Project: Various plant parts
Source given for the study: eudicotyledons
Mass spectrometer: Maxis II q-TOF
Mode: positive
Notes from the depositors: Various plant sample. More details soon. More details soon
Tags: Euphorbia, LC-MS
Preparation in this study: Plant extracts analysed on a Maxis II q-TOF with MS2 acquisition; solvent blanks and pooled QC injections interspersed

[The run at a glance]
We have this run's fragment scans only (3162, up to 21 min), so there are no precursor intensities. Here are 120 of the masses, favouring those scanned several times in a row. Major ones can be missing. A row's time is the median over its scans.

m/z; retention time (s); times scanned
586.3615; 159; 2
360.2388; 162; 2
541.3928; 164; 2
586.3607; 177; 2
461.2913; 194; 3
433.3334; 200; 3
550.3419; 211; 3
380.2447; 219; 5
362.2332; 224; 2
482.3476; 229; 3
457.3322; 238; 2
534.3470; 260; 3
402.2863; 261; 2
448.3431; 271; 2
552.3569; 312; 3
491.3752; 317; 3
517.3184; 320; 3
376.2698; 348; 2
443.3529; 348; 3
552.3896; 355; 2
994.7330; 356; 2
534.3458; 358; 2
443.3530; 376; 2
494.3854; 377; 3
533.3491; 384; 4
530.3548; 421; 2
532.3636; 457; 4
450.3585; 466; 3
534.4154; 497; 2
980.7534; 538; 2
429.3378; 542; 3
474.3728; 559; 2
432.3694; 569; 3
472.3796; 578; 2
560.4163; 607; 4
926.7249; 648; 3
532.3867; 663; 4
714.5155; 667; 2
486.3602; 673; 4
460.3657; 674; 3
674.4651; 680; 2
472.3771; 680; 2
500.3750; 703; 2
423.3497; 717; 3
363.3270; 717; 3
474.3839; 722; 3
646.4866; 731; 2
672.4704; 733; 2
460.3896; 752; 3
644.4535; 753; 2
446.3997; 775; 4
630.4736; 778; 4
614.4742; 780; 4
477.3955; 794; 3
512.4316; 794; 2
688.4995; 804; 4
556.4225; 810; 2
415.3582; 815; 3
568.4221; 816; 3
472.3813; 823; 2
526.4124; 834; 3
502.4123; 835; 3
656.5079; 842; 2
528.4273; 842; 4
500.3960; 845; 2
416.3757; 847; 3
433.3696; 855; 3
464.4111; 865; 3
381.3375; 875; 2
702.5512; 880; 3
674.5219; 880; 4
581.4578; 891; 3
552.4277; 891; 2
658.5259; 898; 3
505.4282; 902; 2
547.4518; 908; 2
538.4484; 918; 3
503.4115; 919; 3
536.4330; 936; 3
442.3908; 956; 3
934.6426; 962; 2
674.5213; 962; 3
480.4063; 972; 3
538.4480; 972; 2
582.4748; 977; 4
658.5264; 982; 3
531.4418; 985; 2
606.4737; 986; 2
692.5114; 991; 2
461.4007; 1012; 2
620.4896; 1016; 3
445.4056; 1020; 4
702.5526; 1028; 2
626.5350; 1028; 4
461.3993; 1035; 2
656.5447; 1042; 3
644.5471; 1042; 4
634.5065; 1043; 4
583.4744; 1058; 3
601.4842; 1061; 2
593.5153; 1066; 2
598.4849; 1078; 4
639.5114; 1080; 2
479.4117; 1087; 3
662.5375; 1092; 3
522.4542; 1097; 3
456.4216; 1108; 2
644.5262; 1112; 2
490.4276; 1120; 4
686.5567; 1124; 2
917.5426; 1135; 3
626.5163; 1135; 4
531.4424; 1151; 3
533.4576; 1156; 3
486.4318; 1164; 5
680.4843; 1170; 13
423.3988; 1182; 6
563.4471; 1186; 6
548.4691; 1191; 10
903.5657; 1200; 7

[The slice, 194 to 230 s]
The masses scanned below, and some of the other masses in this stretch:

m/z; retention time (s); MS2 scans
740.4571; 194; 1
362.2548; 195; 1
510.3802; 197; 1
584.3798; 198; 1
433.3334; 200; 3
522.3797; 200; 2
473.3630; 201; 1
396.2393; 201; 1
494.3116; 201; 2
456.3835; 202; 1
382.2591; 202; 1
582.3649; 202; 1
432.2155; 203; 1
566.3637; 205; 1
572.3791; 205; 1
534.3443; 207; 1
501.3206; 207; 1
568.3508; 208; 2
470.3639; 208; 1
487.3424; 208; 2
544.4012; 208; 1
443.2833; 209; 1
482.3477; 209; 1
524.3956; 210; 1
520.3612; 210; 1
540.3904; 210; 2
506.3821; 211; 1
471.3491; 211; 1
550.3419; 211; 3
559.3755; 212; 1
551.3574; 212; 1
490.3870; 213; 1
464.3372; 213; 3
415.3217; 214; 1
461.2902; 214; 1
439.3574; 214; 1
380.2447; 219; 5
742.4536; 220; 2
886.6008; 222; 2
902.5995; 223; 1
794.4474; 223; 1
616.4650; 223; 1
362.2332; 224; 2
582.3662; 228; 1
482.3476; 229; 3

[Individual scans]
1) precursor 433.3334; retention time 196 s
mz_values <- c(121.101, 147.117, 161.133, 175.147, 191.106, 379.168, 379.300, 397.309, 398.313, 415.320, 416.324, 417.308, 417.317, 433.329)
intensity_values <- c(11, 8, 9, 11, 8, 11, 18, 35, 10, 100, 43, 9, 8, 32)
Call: Ion formula C27H45O4+; adduct and structure open.

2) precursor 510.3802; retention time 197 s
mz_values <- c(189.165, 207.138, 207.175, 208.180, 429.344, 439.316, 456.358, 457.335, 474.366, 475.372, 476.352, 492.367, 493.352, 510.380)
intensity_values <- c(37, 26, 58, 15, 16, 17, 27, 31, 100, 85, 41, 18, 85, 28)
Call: Best ion formula, uncertain: C29H52NO6+.

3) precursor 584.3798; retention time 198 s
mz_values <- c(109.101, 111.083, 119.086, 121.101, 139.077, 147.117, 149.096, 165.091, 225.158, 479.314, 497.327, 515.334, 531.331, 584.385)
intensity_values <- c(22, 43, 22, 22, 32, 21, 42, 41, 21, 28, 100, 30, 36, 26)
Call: Fragments with one fitting formula: 139.077 C8H11O2+, 119.086 C9H11+.

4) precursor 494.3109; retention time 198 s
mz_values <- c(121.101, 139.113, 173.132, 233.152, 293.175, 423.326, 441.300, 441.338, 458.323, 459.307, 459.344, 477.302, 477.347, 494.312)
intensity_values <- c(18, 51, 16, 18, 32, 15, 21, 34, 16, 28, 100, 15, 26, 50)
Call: Best ion formula, uncertain: C27H44NO7+. Some main peaks are unassigned, so the spectrum may be mixed.

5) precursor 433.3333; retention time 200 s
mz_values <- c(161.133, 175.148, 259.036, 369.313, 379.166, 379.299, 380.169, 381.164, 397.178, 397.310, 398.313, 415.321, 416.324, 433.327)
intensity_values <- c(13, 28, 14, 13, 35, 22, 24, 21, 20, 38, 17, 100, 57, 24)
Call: Ion formula C27H45O4+; adduct and structure open.

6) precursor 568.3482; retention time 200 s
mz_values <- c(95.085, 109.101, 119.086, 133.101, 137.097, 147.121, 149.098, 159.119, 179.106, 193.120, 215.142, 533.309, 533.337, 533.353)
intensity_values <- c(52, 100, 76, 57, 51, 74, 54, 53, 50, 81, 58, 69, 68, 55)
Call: Best ion formula, uncertain: C30H50NO9+. This scan alone may not settle the call.

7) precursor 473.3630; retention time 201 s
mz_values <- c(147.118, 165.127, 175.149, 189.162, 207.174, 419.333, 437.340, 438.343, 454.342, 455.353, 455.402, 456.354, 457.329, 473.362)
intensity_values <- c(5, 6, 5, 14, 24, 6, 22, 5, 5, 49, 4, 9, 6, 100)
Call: Ion formula C30H49O4+; adduct and structure open.
Structure candidates for C30H48O4 [M+H]+, most likely first: 0.08 Triptotriterpenic acid A, CC1(C(=O)O)CC(O)C2(C)CCC3(C)C(=CCC4C5(C)CCC(O)C(C)(C)C5CCC43C)C2C1 | 0.03 Echinocystic acid, CC1(C)CCC2(C(=O)O)C(O)CC3(C)C(=CCC4C5(C)CCC(O)C(C)(C)C5CCC43C)C2C1 | 0.89 none of these

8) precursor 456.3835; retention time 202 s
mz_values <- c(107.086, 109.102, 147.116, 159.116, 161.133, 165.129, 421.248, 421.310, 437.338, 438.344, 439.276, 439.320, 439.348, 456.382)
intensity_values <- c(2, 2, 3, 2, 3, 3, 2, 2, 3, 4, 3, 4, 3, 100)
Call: Best ion formula, uncertain: C30H50NO2+.

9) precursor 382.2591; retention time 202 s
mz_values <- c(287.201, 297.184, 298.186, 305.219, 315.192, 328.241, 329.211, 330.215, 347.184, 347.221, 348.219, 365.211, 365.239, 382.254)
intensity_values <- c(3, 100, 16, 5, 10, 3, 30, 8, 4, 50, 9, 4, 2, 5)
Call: Likely formula C21H32O5 ([M+NH4]+, ion C21H36NO5+).

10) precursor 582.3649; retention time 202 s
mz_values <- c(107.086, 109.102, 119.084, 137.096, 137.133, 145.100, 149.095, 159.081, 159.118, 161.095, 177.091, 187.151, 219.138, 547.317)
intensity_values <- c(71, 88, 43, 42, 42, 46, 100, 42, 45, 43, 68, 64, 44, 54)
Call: Best ion formula, uncertain: C31H52NO9+.

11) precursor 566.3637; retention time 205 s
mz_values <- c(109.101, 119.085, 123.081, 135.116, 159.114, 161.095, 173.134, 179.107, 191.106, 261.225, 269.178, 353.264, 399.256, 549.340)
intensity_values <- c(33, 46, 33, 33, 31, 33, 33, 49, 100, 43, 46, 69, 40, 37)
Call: Neutral losses: NH3 to 549.340. Fragments with one fitting formula: 173.134 C13H17+, 109.101 C8H13+.

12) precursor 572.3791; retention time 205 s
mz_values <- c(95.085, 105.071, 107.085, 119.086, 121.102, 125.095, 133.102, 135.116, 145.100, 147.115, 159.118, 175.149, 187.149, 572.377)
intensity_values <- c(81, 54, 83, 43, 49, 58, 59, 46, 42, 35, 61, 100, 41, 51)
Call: Likely formula C30H50O9 ([M+NH4]+, ion C30H54NO9+).

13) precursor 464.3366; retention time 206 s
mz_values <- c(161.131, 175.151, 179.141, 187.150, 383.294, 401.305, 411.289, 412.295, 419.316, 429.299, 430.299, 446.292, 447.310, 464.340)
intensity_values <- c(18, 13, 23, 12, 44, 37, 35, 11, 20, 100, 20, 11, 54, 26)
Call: Likely formula C27H42O5 ([M+NH4]+, ion C27H46NO5+).

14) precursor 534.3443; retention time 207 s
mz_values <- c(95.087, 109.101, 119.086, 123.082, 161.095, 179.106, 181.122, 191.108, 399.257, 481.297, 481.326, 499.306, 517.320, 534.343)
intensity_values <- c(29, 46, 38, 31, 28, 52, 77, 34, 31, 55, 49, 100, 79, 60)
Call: Best ion formula, uncertain: C30H48NO7+.

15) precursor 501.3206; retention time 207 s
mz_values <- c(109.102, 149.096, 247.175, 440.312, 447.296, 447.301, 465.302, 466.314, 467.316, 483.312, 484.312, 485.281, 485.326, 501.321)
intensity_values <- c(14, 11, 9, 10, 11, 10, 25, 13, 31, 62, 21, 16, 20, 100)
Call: Best ion formula, uncertain: C30H45O6+.

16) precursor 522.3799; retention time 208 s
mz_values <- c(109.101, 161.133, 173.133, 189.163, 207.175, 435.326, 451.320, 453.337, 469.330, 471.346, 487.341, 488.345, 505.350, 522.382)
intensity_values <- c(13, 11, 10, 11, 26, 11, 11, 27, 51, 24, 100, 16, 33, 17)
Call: Likely formula C30H48O6 ([M+NH4]+, ion C30H52NO6+).

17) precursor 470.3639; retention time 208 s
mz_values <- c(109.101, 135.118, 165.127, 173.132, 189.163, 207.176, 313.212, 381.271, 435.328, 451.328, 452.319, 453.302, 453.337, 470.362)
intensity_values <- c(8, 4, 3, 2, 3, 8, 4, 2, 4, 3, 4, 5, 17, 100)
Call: Likely formula C30H44O3 ([M+NH4]+, ion C30H48NO3+).

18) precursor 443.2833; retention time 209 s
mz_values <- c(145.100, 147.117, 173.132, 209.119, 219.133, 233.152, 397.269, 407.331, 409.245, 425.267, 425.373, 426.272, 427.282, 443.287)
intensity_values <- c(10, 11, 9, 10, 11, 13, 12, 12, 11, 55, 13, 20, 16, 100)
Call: Not annotated.

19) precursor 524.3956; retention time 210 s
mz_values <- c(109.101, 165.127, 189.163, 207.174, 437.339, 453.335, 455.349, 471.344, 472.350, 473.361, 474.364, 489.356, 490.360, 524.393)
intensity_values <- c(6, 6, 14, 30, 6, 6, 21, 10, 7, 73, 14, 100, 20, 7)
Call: Best ion formula, uncertain: C30H54NO6+. Another ion of the same compound would help confirm this.

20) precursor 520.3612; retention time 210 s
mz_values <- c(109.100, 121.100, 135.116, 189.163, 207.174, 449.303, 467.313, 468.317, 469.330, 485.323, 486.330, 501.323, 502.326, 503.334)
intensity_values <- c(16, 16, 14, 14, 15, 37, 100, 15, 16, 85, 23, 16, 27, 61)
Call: Candidate ion formulas, none certain: C28H51NNaO6+, score 0.09. Neutral losses: NH3 to 503.334, H2O + NH3 to 485.323.

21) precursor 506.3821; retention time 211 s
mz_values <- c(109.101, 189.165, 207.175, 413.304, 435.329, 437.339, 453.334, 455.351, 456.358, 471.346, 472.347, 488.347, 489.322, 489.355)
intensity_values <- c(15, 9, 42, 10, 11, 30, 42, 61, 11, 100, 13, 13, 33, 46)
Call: Best ion formula, uncertain: C30H52NO5+. This spectrum alone may not be enough to confirm it.

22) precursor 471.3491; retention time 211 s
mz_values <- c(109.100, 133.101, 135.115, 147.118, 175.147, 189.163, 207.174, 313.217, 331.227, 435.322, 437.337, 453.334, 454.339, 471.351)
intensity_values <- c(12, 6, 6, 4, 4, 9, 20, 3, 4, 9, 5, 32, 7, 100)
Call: Ion formula C30H47O4+; adduct and structure open.

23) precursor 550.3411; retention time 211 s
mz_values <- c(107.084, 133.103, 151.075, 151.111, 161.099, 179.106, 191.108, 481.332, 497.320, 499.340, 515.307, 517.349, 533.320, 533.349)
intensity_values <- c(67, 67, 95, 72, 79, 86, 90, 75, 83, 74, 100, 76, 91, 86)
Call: Best ion formula, uncertain: C30H48NO8+. This scan alone may not settle the call.

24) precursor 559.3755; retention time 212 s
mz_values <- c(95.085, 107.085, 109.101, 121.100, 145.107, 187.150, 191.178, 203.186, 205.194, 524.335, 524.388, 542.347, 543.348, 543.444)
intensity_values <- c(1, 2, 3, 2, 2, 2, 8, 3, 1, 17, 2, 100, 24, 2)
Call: Best ion formula, uncertain: C32H51N2O6+. Another ion of the same compound would help confirm this.

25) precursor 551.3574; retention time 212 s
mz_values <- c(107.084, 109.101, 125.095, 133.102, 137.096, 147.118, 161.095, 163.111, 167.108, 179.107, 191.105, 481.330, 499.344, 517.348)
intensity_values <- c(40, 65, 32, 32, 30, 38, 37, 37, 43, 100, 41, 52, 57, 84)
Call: Not annotated.

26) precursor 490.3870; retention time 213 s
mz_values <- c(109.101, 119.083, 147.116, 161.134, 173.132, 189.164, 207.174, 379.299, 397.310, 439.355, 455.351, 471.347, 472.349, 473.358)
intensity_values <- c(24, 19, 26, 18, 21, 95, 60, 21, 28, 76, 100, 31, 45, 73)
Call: Likely formula C30H48O4 ([M+NH4]+, ion C30H52NO4+). Class: Prenol lipids.

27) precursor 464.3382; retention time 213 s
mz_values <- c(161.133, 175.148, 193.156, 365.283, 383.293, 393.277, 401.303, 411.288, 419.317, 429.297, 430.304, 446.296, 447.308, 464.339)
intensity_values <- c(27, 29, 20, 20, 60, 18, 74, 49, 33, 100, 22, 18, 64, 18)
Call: Best ion formula, uncertain: C27H46NO5+. Another ion of the same compound would help confirm this.

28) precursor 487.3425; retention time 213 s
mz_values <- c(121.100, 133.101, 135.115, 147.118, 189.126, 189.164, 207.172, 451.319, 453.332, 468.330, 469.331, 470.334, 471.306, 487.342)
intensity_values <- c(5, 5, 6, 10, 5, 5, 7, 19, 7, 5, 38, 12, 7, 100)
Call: Ion formula C30H47O5+; adduct and structure open.

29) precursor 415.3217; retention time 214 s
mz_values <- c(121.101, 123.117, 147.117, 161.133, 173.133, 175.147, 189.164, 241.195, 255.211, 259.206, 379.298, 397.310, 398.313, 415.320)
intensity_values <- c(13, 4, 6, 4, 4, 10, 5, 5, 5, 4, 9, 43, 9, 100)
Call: Level 3: related to the [M+H-2H2O]+ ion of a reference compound, CC(CCC(=O)O)C1CCC2C3C(O)C(C)C4CC(O)CCC4(C)C3CC(O)C12C, with +C2H4 (+28.0313 Da). (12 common, 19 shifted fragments) That gives C27H43O3+. The formula is firmer than the structure.

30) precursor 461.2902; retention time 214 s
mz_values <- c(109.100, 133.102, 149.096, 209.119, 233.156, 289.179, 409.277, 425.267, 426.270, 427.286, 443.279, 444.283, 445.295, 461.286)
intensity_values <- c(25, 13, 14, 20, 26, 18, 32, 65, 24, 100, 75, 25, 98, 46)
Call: Best ion formula, uncertain: C27H41O6+.

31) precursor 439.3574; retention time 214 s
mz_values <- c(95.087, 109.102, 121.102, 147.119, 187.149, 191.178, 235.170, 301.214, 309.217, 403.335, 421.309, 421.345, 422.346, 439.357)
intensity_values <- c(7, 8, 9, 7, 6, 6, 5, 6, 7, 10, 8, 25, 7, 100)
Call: Ion formula C30H47O2+; adduct and structure open.

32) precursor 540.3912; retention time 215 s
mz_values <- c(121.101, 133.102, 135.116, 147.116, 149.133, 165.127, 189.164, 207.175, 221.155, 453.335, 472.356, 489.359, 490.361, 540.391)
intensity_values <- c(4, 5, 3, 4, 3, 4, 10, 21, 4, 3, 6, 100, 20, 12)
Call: Likely formula C30H50O7 ([M+NH4]+, ion C30H54NO7+).

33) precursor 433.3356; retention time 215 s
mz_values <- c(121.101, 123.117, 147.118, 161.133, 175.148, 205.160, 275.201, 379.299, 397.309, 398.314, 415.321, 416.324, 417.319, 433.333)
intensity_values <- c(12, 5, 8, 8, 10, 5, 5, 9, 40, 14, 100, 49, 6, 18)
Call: Ion formula C27H45O4+; adduct and structure open.

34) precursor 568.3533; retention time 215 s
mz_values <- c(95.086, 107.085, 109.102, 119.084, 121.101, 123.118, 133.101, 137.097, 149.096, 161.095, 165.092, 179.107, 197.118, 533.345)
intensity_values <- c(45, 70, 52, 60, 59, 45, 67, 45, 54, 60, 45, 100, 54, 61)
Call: Fragments with one fitting formula: 109.102 C8H13+, 95.086 C7H11+.

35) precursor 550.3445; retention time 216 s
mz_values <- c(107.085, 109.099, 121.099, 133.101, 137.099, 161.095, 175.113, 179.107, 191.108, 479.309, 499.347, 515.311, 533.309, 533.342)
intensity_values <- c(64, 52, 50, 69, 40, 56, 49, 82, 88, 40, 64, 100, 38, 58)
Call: Fragments with one fitting formula: 107.085 C8H11+.

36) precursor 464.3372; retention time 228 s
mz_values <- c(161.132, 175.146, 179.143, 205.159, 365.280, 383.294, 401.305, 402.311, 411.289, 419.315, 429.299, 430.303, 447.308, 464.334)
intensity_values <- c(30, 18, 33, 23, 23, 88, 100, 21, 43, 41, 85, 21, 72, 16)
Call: Likely formula C27H42O5 ([M+NH4]+, ion C27H46NO5+).

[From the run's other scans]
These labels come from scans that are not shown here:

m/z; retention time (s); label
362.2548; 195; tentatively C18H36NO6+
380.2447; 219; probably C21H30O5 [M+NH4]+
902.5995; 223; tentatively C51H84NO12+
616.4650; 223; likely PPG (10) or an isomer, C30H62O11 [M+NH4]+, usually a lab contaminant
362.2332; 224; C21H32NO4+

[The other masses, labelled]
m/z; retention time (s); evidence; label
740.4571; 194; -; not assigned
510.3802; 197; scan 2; tentatively C29H52NO6+
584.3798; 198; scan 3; not assigned
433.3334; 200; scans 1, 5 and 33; C27H45O4+
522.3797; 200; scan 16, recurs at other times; probably C30H48O6 [M+NH4]+ (perhaps background, or a peak's tail)
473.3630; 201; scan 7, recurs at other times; C30H49O4+ (perhaps background, or a peak's tail)
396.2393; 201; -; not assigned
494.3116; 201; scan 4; tentatively C27H44NO7+ (the spectrum may be mixed)
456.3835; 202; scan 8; tentatively C30H50NO2+
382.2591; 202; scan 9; probably C21H32O5 [M+NH4]+
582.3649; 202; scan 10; tentatively C31H52NO9+
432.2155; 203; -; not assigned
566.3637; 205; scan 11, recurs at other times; not assigned (perhaps background, or a peak's tail)
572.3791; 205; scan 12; probably C30H50O9 [M+NH4]+
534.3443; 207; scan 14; tentatively C30H48NO7+
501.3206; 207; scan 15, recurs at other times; tentatively C30H45O6+ (perhaps background, or a peak's tail)
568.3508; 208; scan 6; tentatively C30H50NO9+
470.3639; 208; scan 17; probably C30H44O3 [M+NH4]+
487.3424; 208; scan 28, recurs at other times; probably C30H47O5+ (perhaps background, or a peak's tail)
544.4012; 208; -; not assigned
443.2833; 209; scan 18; not assigned
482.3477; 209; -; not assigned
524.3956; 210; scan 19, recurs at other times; tentatively C30H54NO6+ (perhaps background, or a peak's tail)
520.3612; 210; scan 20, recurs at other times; not assigned (perhaps background, or a peak's tail)
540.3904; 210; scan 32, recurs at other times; probably C30H50O7 [M+NH4]+ (perhaps background, or a peak's tail)
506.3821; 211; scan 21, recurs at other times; tentatively C30H52NO5+ (perhaps background, or a peak's tail)
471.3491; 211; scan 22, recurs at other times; probably C30H47O4+ (perhaps background, or a peak's tail)
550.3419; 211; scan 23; tentatively C30H48NO8+
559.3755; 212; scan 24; tentatively C32H51N2O6+
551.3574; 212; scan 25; not assigned
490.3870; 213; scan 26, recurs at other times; probably C30H48O4 [M+NH4]+ (perhaps background, or a peak's tail)
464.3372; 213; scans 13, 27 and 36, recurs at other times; probably C27H42O5 [M+NH4]+ (perhaps background, or a peak's tail)
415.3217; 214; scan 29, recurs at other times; C27H43O3+ (perhaps background, or a peak's tail)
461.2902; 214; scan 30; tentatively C27H41O6+
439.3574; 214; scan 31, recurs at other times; probably C30H47O2+ (perhaps background, or a peak's tail)
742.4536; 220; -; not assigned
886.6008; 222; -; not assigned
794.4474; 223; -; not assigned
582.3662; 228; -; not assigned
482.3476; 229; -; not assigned